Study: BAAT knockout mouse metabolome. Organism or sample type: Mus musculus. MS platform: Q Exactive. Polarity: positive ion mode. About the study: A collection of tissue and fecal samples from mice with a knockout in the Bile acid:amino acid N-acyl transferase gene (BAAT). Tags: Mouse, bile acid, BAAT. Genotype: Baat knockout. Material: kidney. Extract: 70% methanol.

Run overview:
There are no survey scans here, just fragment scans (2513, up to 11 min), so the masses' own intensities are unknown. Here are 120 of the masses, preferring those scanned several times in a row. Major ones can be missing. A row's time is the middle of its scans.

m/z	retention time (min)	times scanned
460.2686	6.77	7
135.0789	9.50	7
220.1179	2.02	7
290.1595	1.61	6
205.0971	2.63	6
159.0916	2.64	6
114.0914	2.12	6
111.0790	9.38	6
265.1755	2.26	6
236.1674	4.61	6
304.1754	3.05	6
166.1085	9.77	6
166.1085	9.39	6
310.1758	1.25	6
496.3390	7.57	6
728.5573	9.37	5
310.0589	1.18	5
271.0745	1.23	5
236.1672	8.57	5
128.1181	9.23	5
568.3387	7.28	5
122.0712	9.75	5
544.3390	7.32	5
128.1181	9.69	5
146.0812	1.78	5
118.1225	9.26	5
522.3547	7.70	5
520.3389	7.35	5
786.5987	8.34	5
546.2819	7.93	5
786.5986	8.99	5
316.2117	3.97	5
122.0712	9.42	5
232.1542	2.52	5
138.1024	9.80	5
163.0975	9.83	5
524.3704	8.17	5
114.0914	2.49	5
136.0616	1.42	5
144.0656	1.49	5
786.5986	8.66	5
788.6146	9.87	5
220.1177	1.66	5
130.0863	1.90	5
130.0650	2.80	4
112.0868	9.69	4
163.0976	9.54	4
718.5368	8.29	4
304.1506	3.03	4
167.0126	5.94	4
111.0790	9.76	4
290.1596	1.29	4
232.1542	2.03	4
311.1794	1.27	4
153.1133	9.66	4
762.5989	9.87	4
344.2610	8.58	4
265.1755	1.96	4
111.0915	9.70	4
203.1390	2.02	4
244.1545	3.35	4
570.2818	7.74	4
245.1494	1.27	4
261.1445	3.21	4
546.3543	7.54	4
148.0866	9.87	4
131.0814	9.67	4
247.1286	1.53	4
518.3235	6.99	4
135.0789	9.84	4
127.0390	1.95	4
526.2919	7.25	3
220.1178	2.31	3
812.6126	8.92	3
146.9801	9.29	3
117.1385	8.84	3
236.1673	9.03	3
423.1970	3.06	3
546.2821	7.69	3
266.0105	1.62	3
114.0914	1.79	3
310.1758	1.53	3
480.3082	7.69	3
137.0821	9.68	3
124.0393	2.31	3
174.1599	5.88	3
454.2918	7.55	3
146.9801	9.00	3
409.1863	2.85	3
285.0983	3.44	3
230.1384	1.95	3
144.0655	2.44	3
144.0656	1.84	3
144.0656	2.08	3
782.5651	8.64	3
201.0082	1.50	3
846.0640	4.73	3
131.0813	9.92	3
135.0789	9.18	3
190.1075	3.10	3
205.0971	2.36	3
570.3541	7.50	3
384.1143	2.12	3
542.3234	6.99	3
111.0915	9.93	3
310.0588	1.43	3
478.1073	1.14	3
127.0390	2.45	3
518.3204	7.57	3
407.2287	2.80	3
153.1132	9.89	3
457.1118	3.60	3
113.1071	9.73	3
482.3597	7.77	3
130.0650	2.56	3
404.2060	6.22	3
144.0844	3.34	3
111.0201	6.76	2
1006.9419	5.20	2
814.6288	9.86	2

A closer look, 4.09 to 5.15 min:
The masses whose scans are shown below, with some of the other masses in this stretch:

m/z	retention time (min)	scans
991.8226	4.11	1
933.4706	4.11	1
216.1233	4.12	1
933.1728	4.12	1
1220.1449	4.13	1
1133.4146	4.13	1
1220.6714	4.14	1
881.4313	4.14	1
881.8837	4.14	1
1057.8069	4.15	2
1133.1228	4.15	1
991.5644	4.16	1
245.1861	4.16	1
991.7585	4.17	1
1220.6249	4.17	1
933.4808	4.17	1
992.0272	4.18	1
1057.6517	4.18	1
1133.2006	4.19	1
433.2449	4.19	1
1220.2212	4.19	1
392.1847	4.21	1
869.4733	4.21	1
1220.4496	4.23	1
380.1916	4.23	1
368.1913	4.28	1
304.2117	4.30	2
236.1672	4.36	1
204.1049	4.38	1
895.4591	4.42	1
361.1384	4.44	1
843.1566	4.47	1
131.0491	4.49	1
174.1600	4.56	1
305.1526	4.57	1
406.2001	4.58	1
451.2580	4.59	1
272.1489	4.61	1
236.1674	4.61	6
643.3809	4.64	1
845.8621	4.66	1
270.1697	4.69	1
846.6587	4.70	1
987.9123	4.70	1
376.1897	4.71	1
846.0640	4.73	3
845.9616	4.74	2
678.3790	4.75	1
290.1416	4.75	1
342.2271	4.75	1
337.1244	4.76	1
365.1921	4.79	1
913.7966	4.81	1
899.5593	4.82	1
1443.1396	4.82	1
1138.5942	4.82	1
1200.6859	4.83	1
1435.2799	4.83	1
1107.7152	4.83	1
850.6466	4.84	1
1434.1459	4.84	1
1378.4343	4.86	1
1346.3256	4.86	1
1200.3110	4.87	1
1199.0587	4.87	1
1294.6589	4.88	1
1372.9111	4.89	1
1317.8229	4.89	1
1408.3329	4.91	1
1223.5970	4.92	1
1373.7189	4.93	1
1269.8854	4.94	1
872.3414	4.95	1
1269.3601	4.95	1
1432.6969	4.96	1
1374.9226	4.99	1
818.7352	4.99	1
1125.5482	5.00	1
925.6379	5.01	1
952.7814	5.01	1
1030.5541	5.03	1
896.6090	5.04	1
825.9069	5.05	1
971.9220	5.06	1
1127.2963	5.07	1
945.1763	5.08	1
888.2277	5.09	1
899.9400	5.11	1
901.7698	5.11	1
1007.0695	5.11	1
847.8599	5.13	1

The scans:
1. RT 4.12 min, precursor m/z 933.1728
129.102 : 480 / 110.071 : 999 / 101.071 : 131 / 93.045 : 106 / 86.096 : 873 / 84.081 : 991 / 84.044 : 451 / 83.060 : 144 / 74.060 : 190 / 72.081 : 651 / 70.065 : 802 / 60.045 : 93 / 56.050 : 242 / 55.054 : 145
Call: By mass alone: 129.102 C6H13N2O+, 110.071 C5H8N3+, 101.071 C4H9N2O+, 93.045 C5H5N2+, 86.096 C5H12N+, 84.081 C5H10N+, 84.044 C4H6NO+, 83.060 C4H7N2+, 74.060 C3H8NO+, 72.081 C4H10N+, 70.065 C4H8N+, 60.045 C2H6NO+, 56.050 C3H6N+, 55.054 C4H7+. Commonly read as 110.071 (histidine immonium), 86.096 (leucine or isoleucine immonium), 84.081 (lysine or pipecolate immonium), though other structures fit.

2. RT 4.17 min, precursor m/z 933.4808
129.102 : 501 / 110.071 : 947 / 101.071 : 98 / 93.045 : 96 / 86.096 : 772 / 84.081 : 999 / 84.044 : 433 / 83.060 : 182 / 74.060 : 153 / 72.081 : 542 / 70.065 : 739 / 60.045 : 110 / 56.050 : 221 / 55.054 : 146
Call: Ion formula probably C46H65N10O11+. Another ion of the same compound would help confirm this.
Peak formulas, by exact mass:
55.054: C4H7+
56.050: C3H6N+
60.045: C2H6NO+
70.065: C4H8N+
72.081: C4H10N+
74.060: C3H8NO+
83.060: C4H7N2+
84.044: C4H6NO+
84.081: C5H10N+
86.096: C5H12N+
93.045: C5H5N2+
101.071: C4H9N2O+
110.071: C5H8N3+
129.102: C6H13N2O+

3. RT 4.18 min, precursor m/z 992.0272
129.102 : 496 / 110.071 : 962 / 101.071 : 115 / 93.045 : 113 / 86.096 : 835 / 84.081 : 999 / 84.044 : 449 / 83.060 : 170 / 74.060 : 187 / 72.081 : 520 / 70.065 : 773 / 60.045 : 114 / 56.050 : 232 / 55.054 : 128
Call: By mass alone: 129.102 C6H13N2O+, 110.071 C5H8N3+, 101.071 C4H9N2O+, 93.045 C5H5N2+, 86.096 C5H12N+, 84.081 C5H10N+, 84.044 C4H6NO+, 83.060 C4H7N2+, 74.060 C3H8NO+, 72.081 C4H10N+, 70.065 C4H8N+, 60.045 C2H6NO+, 56.050 C3H6N+, 55.054 C4H7+. Commonly read as 110.071 (histidine immonium), 86.096 (leucine or isoleucine immonium), 84.081 (lysine or pipecolate immonium), though other structures fit.

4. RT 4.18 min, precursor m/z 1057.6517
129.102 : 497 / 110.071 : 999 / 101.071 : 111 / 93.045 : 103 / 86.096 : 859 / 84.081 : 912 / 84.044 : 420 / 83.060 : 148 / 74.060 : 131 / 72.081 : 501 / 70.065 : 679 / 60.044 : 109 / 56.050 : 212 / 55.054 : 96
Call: By mass alone: 129.102 C6H13N2O+, 110.071 C5H8N3+, 101.071 C4H9N2O+, 93.045 C5H5N2+, 86.096 C5H12N+, 84.081 C5H10N+, 84.044 C4H6NO+, 83.060 C4H7N2+, 74.060 C3H8NO+, 72.081 C4H10N+, 70.065 C4H8N+, 60.044 C2H6NO+, 56.050 C3H6N+, 55.054 C4H7+. Commonly read as 110.071 (histidine immonium), 86.096 (leucine or isoleucine immonium), 84.081 (lysine or pipecolate immonium), though other structures fit.

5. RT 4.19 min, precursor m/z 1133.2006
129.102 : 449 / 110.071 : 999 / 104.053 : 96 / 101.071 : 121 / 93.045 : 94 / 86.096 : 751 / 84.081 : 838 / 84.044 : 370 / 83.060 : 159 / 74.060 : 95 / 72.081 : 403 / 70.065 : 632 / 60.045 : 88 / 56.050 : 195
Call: By mass alone: 129.102 C6H13N2O+, 110.071 C5H8N3+, 101.071 C4H9N2O+, 93.045 C5H5N2+, 86.096 C5H12N+, 84.081 C5H10N+, 84.044 C4H6NO+, 83.060 C4H7N2+, 74.060 C3H8NO+, 72.081 C4H10N+, 70.065 C4H8N+, 60.045 C2H6NO+, 56.050 C3H6N+. Commonly read as 110.071 (histidine immonium), 86.096 (leucine or isoleucine immonium), 84.081 (lysine or pipecolate immonium), though other structures fit.

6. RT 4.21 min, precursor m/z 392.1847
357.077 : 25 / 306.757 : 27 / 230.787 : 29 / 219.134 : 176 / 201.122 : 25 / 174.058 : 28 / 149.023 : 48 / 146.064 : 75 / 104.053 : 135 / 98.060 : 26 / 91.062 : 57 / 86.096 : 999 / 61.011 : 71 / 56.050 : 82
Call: Ion C16H30N3O6S+, likely [M+H]+ of C16H29N3O6S; structure open. Class: Polypeptides.
Peak formulas, by exact mass:
56.050: C3H6N+
61.011: C2H5S+
86.096: C5H12N+
104.053: C4H10NS+
146.064: C6H12NOS+
149.023: C8H5O3+
219.134: C9H19N2O4+
Candidates for C16H29N3O6S [M+H]+, with the chance of each:
CSCCC(NC(C)=O)C(=O)NC(CC(C)C)C(=O)NC(CO)C(=O)O (in silico) 0.14
not listed 0.86

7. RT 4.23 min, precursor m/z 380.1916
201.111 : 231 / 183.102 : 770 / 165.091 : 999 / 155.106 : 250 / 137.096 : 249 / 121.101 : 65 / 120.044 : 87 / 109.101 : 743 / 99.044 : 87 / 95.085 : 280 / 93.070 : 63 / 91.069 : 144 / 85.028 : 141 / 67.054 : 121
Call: Ion C16H30NO9+, likely [M+NH4]+ of C16H26O9; structure open.
Peak formulas, by exact mass:
67.054: C5H7+
85.028: C4H5O2+
93.070: C7H9+
95.085: C7H11+
99.044: C5H7O2+
109.101: C8H13+
121.101: C9H13+
137.096: C9H13O+
155.106: C9H15O2+
165.091: C10H13O2+
183.102: C10H15O3+
201.111: C10H17O4+

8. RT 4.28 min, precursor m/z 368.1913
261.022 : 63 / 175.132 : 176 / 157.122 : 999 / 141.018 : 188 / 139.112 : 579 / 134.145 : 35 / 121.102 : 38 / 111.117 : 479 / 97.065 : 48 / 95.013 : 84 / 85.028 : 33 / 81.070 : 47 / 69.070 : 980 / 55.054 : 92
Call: Ion C15H30NO9+, likely [M+NH4]+ of C15H26O9; structure open.
Peak formulas, by exact mass:
55.054: C4H7+
69.070: C5H9+
81.070: C6H9+
95.013: C5H3O2+
97.065: C6H9O+
111.117: C8H15+
139.112: C9H15O+
141.018: C6H5O4+
157.122: C9H17O2+
175.132: C9H19O3+

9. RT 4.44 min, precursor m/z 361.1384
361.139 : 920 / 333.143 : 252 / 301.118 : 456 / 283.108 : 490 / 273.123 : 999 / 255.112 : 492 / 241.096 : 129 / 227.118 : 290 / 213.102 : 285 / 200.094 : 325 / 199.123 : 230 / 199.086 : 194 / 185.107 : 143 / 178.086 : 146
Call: Ion C18H21N2O6+, likely [M+H]+ of C18H20N2O6; structure open.
Peak formulas, by exact mass:
178.086: C10H12NO2+
185.107: C12H13N2+
199.086: C12H11N2O+
199.123: C13H15N2+
200.094: C12H12N2O+•
213.102: C13H13N2O+
227.118: C14H15N2O+
241.096: C14H13N2O2+
255.112: C15H15N2O2+
273.123: C15H17N2O3+ (loss of C3H4O3)
283.108: C16H15N2O3+ (loss of C2H6O3)
301.118: C16H17N2O4+ (loss of C2H4O2)
333.143: C17H21N2O5+ (loss of CO)
361.139: precursor
Candidates for C18H20N2O6 [M+H]+, with the chance of each:
CC1=C(CCC(=O)O)C(=Cc2[nH]c(C=O)c(C)c2CCC(=O)O)NC1=O (in silico) 0.09
Cc1c(-c2[nH]c(C=O)c(CCC(=O)O)c2C)[nH]c(C=O)c1CCC(=O)O (in silico) 0.03
Cc1c(C=O)[nH]c(-c2[nH]c(C=O)c(C)c2CCC(=O)O)c1CCC(=O)O (in silico) 0.03
not listed 0.85

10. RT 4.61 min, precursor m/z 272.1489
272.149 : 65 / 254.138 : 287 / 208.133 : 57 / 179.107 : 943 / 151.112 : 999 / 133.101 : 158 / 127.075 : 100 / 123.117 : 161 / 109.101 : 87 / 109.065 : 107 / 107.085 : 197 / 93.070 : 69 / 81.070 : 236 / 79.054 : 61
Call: The ion is C13H22NO5+.
Peak formulas, by exact mass:
79.054: C6H7+
81.070: C6H9+
93.070: C7H9+
107.085: C8H11+
109.065: C7H9O+
109.101: C8H13+
123.117: C9H15+
127.075: C7H11O2+
133.101: C10H13+
151.112: C10H15O+
179.107: C11H15O2+ (loss of C2H7NO3)
208.133: C12H18NO2+ (loss of CH2O2 + H2O)
254.138: C13H20NO4+ (loss of H2O)
272.149: precursor

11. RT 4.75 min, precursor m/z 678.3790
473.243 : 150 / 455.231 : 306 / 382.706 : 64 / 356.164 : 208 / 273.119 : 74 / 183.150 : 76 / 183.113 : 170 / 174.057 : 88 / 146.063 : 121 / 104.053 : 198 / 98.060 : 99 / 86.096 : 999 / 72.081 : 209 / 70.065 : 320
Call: By mass alone: 98.060 C5H8NO+, 86.096 C5H12N+, 72.081 C4H10N+, 70.065 C4H8N+. Commonly read as 86.096 (leucine or isoleucine immonium), 70.065 (proline immonium), though other structures fit.

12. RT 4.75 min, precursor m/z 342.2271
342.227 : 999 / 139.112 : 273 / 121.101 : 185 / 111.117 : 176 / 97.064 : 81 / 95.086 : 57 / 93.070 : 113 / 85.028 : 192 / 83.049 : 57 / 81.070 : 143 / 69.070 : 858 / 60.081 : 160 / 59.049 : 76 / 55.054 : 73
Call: The ion is C18H32NO5+.
Peak formulas, by exact mass:
55.054: C4H7+
59.049: C3H7O+
60.081: C3H10N+
69.070: C5H9+
81.070: C6H9+
83.049: C5H7O+
85.028: C4H5O2+
93.070: C7H9+
95.086: C7H11+
97.064: C6H9O+
111.117: C8H15+
121.101: C9H13+
139.112: C9H15O+
342.227: precursor

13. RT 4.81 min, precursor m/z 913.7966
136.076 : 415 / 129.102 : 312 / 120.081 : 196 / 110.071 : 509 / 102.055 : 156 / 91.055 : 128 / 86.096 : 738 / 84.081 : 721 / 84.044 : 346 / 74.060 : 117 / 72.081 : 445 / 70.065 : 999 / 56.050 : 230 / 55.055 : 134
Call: By mass alone: 136.076 C8H10NO+, 129.102 C6H13N2O+, 120.081 C8H10N+, 110.071 C5H8N3+, 102.055 C4H8NO2+, 91.055 C7H7+, 86.096 C5H12N+, 84.081 C5H10N+, 84.044 C4H6NO+, 74.060 C3H8NO+, 72.081 C4H10N+, 70.065 C4H8N+, 56.050 C3H6N+, 55.055 C4H7+. Commonly read as 136.076 (tyrosine immonium), 120.081 (phenylalanine immonium), 110.071 (histidine immonium), though other structures fit.

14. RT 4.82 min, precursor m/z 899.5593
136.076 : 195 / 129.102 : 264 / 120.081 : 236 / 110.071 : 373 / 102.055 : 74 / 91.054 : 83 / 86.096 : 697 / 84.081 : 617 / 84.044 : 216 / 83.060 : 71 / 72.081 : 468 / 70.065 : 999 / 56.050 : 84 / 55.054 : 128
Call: By mass alone: 136.076 C8H10NO+, 129.102 C6H13N2O+, 120.081 C8H10N+, 110.071 C5H8N3+, 102.055 C4H8NO2+, 91.054 C7H7+, 86.096 C5H12N+, 84.081 C5H10N+, 84.044 C4H6NO+, 83.060 C4H7N2+, 72.081 C4H10N+, 70.065 C4H8N+, 56.050 C3H6N+, 55.054 C4H7+. Commonly read as 136.076 (tyrosine immonium), 120.081 (phenylalanine immonium), 110.071 (histidine immonium), though other structures fit.

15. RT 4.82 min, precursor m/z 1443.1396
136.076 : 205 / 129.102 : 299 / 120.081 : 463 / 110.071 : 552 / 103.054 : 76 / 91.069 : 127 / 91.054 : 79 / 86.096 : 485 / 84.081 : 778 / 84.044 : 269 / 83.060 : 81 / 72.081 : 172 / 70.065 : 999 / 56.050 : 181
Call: By mass alone: 136.076 C8H10NO+, 129.102 C6H13N2O+, 120.081 C8H10N+, 110.071 C5H8N3+, 103.054 C8H7+, 91.054 C7H7+, 86.096 C5H12N+, 84.081 C5H10N+, 84.044 C4H6NO+, 83.060 C4H7N2+, 72.081 C4H10N+, 70.065 C4H8N+, 56.050 C3H6N+. Commonly read as 136.076 (tyrosine immonium), 120.081 (phenylalanine immonium), 110.071 (histidine immonium), though other structures fit.

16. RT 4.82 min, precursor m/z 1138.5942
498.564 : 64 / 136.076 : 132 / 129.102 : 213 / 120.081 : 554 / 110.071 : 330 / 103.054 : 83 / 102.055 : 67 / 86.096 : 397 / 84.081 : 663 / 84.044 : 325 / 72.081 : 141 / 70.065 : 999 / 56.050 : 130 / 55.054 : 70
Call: By mass alone: 136.076 C8H10NO+, 129.102 C6H13N2O+, 120.081 C8H10N+, 110.071 C5H8N3+, 103.054 C8H7+, 102.055 C4H8NO2+, 86.096 C5H12N+, 84.081 C5H10N+, 84.044 C4H6NO+, 72.081 C4H10N+, 70.065 C4H8N+, 56.050 C3H6N+, 55.054 C4H7+. Commonly read as 120.081 (phenylalanine immonium), 110.071 (histidine immonium), 86.096 (leucine or isoleucine immonium), though other structures fit.

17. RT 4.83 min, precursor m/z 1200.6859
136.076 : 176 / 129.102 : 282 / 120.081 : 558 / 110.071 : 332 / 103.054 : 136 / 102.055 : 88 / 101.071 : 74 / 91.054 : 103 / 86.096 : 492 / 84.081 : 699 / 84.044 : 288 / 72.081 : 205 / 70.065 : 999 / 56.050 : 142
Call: By mass alone: 136.076 C8H10NO+, 129.102 C6H13N2O+, 120.081 C8H10N+, 110.071 C5H8N3+, 103.054 C8H7+, 102.055 C4H8NO2+, 101.071 C4H9N2O+, 91.054 C7H7+, 86.096 C5H12N+, 84.081 C5H10N+, 84.044 C4H6NO+, 72.081 C4H10N+, 70.065 C4H8N+, 56.050 C3H6N+. Commonly read as 136.076 (tyrosine immonium), 120.081 (phenylalanine immonium), 110.071 (histidine immonium), though other structures fit.

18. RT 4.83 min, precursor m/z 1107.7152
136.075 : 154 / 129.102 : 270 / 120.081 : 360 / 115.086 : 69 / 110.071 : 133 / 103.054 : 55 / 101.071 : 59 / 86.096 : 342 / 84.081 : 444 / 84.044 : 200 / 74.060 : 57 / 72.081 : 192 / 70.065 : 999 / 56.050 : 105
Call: By mass alone: 136.075 C8H10NO+, 129.102 C6H13N2O+, 120.081 C8H10N+, 115.086 C5H11N2O+, 110.071 C5H8N3+, 103.054 C8H7+, 101.071 C4H9N2O+, 86.096 C5H12N+, 84.081 C5H10N+, 84.044 C4H6NO+, 74.060 C3H8NO+, 72.081 C4H10N+, 70.065 C4H8N+, 56.050 C3H6N+. Commonly read as 136.075 (tyrosine immonium), 120.081 (phenylalanine immonium), 86.096 (leucine or isoleucine immonium), though other structures fit.

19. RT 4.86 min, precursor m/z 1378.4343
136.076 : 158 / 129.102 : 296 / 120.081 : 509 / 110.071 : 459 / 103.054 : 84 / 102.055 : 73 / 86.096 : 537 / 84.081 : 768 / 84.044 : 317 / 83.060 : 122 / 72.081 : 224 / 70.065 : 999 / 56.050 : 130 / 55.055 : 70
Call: By mass alone: 136.076 C8H10NO+, 129.102 C6H13N2O+, 120.081 C8H10N+, 110.071 C5H8N3+, 103.054 C8H7+, 102.055 C4H8NO2+, 86.096 C5H12N+, 84.081 C5H10N+, 84.044 C4H6NO+, 83.060 C4H7N2+, 72.081 C4H10N+, 70.065 C4H8N+, 56.050 C3H6N+, 55.055 C4H7+. Commonly read as 136.076 (tyrosine immonium), 120.081 (phenylalanine immonium), 110.071 (histidine immonium), though other structures fit.

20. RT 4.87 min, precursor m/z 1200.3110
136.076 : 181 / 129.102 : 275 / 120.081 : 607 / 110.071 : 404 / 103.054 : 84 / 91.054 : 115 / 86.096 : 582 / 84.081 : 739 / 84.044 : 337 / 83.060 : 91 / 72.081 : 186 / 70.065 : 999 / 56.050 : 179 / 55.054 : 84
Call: By mass alone: 136.076 C8H10NO+, 129.102 C6H13N2O+, 120.081 C8H10N+, 110.071 C5H8N3+, 103.054 C8H7+, 91.054 C7H7+, 86.096 C5H12N+, 84.081 C5H10N+, 84.044 C4H6NO+, 83.060 C4H7N2+, 72.081 C4H10N+, 70.065 C4H8N+, 56.050 C3H6N+, 55.054 C4H7+. Commonly read as 136.076 (tyrosine immonium), 120.081 (phenylalanine immonium), 110.071 (histidine immonium), though other structures fit.

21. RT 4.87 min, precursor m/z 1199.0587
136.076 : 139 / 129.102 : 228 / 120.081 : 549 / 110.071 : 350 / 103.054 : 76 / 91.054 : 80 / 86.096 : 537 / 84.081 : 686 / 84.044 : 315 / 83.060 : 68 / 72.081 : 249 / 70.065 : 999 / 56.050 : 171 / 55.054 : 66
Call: By mass alone: 136.076 C8H10NO+, 129.102 C6H13N2O+, 120.081 C8H10N+, 110.071 C5H8N3+, 103.054 C8H7+, 91.054 C7H7+, 86.096 C5H12N+, 84.081 C5H10N+, 84.044 C4H6NO+, 83.060 C4H7N2+, 72.081 C4H10N+, 70.065 C4H8N+, 56.050 C3H6N+, 55.054 C4H7+. Commonly read as 120.081 (phenylalanine immonium), 110.071 (histidine immonium), 86.096 (leucine or isoleucine immonium), though other structures fit.

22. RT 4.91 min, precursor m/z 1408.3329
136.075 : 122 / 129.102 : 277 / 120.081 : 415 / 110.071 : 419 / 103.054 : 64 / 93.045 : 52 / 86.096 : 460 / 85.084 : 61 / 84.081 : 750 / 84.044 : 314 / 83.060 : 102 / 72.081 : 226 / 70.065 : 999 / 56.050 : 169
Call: By mass alone: 136.075 C8H10NO+, 129.102 C6H13N2O+, 120.081 C8H10N+, 110.071 C5H8N3+, 103.054 C8H7+, 93.045 C5H5N2+, 86.096 C5H12N+, 84.081 C5H10N+, 84.044 C4H6NO+, 83.060 C4H7N2+, 72.081 C4H10N+, 70.065 C4H8N+, 56.050 C3H6N+. Commonly read as 120.081 (phenylalanine immonium), 110.071 (histidine immonium), 86.096 (leucine or isoleucine immonium), though other structures fit.

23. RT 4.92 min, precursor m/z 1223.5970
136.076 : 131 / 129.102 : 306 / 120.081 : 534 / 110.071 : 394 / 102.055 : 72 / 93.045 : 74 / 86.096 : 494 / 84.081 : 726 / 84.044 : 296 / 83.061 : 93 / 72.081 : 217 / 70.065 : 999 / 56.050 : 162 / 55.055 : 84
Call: By mass alone: 129.102 C6H13N2O+, 120.081 C8H10N+, 110.071 C5H8N3+, 102.055 C4H8NO2+, 93.045 C5H5N2+, 86.096 C5H12N+, 84.081 C5H10N+, 84.044 C4H6NO+, 83.061 C4H7N2+, 72.081 C4H10N+, 70.065 C4H8N+, 56.050 C3H6N+, 55.055 C4H7+. Commonly read as 120.081 (phenylalanine immonium), 110.071 (histidine immonium), 86.096 (leucine or isoleucine immonium), though other structures fit.

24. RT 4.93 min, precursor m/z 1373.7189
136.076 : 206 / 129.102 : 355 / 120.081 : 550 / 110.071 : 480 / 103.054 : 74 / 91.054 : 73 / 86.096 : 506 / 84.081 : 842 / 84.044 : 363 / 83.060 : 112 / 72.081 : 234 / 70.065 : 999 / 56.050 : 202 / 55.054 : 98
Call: By mass alone: 136.076 C8H10NO+, 129.102 C6H13N2O+, 120.081 C8H10N+, 110.071 C5H8N3+, 103.054 C8H7+, 91.054 C7H7+, 86.096 C5H12N+, 84.081 C5H10N+, 84.044 C4H6NO+, 83.060 C4H7N2+, 72.081 C4H10N+, 70.065 C4H8N+, 56.050 C3H6N+, 55.054 C4H7+. Commonly read as 136.076 (tyrosine immonium), 120.081 (phenylalanine immonium), 110.071 (histidine immonium), though other structures fit.

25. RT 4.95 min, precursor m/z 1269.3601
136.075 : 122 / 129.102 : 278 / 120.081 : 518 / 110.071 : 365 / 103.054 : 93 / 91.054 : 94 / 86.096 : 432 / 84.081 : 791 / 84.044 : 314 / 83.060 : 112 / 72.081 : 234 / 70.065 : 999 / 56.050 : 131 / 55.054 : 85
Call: By mass alone: 136.075 C8H10NO+, 129.102 C6H13N2O+, 120.081 C8H10N+, 110.071 C5H8N3+, 103.054 C8H7+, 91.054 C7H7+, 86.096 C5H12N+, 84.081 C5H10N+, 84.044 C4H6NO+, 83.060 C4H7N2+, 72.081 C4H10N+, 70.065 C4H8N+, 56.050 C3H6N+, 55.054 C4H7+. Commonly read as 120.081 (phenylalanine immonium), 110.071 (histidine immonium), 86.096 (leucine or isoleucine immonium), though other structures fit.

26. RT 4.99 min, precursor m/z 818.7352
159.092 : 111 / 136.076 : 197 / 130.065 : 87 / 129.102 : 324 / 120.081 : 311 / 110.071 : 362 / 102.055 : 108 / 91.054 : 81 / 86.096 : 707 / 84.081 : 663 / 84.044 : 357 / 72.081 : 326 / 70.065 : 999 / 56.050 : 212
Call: By mass alone: 159.092 C10H11N2+, 136.076 C8H10NO+, 130.065 C9H8N+, 129.102 C6H13N2O+, 120.081 C8H10N+, 110.071 C5H8N3+, 102.055 C4H8NO2+, 91.054 C7H7+, 86.096 C5H12N+, 84.081 C5H10N+, 84.044 C4H6NO+, 72.081 C4H10N+, 70.065 C4H8N+, 56.050 C3H6N+. Commonly read as 136.076 (tyrosine immonium), 120.081 (phenylalanine immonium), 110.071 (histidine immonium), though other structures fit.

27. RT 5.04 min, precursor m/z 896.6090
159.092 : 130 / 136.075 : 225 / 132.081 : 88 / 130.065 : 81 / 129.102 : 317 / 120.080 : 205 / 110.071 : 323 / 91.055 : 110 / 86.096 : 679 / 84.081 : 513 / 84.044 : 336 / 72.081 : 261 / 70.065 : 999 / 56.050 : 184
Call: By mass alone: 159.092 C10H11N2+, 136.075 C8H10NO+, 130.065 C9H8N+, 129.102 C6H13N2O+, 120.080 C8H10N+, 110.071 C5H8N3+, 91.055 C7H7+, 86.096 C5H12N+, 84.081 C5H10N+, 84.044 C4H6NO+, 72.081 C4H10N+, 70.065 C4H8N+, 56.050 C3H6N+. Commonly read as 136.075 (tyrosine immonium), 120.080 (phenylalanine immonium), 110.071 (histidine immonium), though other structures fit.

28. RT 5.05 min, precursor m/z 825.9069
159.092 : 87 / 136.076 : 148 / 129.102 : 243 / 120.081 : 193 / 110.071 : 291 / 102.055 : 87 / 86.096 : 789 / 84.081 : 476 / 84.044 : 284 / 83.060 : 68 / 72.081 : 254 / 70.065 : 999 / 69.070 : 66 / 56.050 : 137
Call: By mass alone: 159.092 C10H11N2+, 129.102 C6H13N2O+, 120.081 C8H10N+, 110.071 C5H8N3+, 102.055 C4H8NO2+, 86.096 C5H12N+, 84.081 C5H10N+, 84.044 C4H6NO+, 83.060 C4H7N2+, 72.081 C4H10N+, 70.065 C4H8N+, 69.070 C5H9+, 56.050 C3H6N+. Commonly read as 120.081 (phenylalanine immonium), 110.071 (histidine immonium), 86.096 (leucine or isoleucine immonium), though other structures fit.

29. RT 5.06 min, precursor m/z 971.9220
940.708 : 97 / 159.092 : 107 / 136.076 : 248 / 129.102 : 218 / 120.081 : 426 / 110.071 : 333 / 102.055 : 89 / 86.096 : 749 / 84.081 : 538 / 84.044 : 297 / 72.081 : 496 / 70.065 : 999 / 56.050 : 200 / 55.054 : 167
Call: By mass alone: 159.092 C10H11N2+, 136.076 C8H10NO+, 129.102 C6H13N2O+, 120.081 C8H10N+, 110.071 C5H8N3+, 102.055 C4H8NO2+, 86.096 C5H12N+, 84.081 C5H10N+, 84.044 C4H6NO+, 72.081 C4H10N+, 70.065 C4H8N+, 56.050 C3H6N+, 55.054 C4H7+. Commonly read as 136.076 (tyrosine immonium), 120.081 (phenylalanine immonium), 110.071 (histidine immonium), though other structures fit.

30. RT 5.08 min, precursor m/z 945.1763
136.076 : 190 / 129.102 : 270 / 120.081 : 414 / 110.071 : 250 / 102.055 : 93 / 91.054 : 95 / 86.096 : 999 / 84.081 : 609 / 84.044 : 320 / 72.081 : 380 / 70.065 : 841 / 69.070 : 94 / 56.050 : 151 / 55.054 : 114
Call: By mass alone: 136.076 C8H10NO+, 129.102 C6H13N2O+, 120.081 C8H10N+, 110.071 C5H8N3+, 102.055 C4H8NO2+, 91.054 C7H7+, 86.096 C5H12N+, 84.081 C5H10N+, 84.044 C4H6NO+, 72.081 C4H10N+, 70.065 C4H8N+, 69.070 C5H9+, 56.050 C3H6N+, 55.054 C4H7+. Commonly read as 136.076 (tyrosine immonium), 120.081 (phenylalanine immonium), 110.071 (histidine immonium), though other structures fit.

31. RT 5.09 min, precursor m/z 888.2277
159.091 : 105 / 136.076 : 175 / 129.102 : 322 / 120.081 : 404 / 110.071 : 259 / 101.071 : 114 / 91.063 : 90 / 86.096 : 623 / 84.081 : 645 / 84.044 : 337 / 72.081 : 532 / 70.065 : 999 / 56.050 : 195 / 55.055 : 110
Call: By mass alone: 159.091 C10H11N2+, 136.076 C8H10NO+, 129.102 C6H13N2O+, 120.081 C8H10N+, 110.071 C5H8N3+, 101.071 C4H9N2O+, 86.096 C5H12N+, 84.081 C5H10N+, 84.044 C4H6NO+, 72.081 C4H10N+, 70.065 C4H8N+, 56.050 C3H6N+, 55.055 C4H7+. Commonly read as 136.076 (tyrosine immonium), 120.081 (phenylalanine immonium), 110.071 (histidine immonium), though other structures fit.

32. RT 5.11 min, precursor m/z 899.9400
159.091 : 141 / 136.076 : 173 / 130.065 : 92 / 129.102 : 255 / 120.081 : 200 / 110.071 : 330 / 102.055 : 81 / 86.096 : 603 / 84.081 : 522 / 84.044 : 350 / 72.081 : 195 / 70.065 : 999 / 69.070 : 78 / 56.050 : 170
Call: By mass alone: 159.091 C10H11N2+, 136.076 C8H10NO+, 130.065 C9H8N+, 129.102 C6H13N2O+, 120.081 C8H10N+, 110.071 C5H8N3+, 102.055 C4H8NO2+, 86.096 C5H12N+, 84.081 C5H10N+, 84.044 C4H6NO+, 72.081 C4H10N+, 70.065 C4H8N+, 69.070 C5H9+, 56.050 C3H6N+. Commonly read as 136.076 (tyrosine immonium), 120.081 (phenylalanine immonium), 110.071 (histidine immonium), though other structures fit.

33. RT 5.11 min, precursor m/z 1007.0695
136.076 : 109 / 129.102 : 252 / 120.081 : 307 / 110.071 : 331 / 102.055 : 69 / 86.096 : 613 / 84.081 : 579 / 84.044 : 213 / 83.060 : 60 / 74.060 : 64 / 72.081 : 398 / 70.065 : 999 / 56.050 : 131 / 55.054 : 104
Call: By mass alone: 136.076 C8H10NO+, 129.102 C6H13N2O+, 120.081 C8H10N+, 110.071 C5H8N3+, 102.055 C4H8NO2+, 86.096 C5H12N+, 84.081 C5H10N+, 84.044 C4H6NO+, 83.060 C4H7N2+, 74.060 C3H8NO+, 72.081 C4H10N+, 70.065 C4H8N+, 56.050 C3H6N+, 55.054 C4H7+. Commonly read as 120.081 (phenylalanine immonium), 110.071 (histidine immonium), 86.096 (leucine or isoleucine immonium), though other structures fit.

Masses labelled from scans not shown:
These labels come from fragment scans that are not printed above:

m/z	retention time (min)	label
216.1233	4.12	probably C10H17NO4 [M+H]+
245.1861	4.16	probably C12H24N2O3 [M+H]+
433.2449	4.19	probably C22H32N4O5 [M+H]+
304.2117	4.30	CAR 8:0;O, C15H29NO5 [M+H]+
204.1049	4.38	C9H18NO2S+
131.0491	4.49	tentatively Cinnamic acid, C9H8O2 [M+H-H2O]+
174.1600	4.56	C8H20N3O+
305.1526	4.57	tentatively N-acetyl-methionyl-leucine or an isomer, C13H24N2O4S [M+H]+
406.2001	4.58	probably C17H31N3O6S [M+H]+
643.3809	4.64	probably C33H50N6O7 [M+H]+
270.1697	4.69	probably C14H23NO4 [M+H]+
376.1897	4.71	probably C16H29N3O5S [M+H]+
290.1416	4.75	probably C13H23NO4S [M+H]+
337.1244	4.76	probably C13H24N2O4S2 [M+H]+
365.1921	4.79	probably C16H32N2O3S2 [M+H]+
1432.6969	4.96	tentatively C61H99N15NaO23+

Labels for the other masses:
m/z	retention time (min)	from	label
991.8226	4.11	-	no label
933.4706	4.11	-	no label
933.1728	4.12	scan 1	no label
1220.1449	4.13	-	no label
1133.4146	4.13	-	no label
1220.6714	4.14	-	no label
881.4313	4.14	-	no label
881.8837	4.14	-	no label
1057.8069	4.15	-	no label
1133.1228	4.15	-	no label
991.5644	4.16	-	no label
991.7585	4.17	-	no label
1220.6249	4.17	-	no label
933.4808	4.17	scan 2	tentatively C46H65N10O11+
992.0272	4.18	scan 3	no label
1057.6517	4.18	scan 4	no label
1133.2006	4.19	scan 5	no label
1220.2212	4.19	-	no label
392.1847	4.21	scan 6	probably C16H29N3O6S [M+H]+
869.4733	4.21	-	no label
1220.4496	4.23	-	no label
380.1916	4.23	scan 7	probably C16H26O9 [M+NH4]+
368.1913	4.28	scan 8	probably C15H26O9 [M+NH4]+
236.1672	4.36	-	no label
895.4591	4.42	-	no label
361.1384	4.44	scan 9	probably C18H20N2O6 [M+H]+
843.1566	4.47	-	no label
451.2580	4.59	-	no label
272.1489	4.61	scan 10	C13H22NO5+
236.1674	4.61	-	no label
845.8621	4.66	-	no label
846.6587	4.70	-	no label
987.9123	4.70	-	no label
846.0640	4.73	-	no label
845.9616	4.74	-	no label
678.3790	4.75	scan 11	no label
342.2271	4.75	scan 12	C18H32NO5+
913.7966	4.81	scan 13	no label
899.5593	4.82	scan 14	no label
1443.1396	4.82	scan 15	no label
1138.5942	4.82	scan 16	no label
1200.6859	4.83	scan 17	no label
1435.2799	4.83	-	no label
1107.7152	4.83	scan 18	no label
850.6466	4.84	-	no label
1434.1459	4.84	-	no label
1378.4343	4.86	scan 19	no label
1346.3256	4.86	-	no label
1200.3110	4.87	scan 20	no label
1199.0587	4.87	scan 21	no label
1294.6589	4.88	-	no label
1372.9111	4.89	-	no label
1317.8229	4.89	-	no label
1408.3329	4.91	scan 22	no label
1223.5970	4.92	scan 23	no label
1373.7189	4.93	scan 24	no label
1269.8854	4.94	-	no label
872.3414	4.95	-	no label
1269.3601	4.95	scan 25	no label
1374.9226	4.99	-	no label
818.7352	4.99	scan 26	no label
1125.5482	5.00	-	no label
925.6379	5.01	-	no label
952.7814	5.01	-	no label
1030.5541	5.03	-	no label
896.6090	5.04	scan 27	no label
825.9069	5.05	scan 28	no label
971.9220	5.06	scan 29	no label
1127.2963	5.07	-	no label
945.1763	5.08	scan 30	no label
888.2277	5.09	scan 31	no label
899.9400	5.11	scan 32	no label
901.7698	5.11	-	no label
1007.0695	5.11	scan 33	no label
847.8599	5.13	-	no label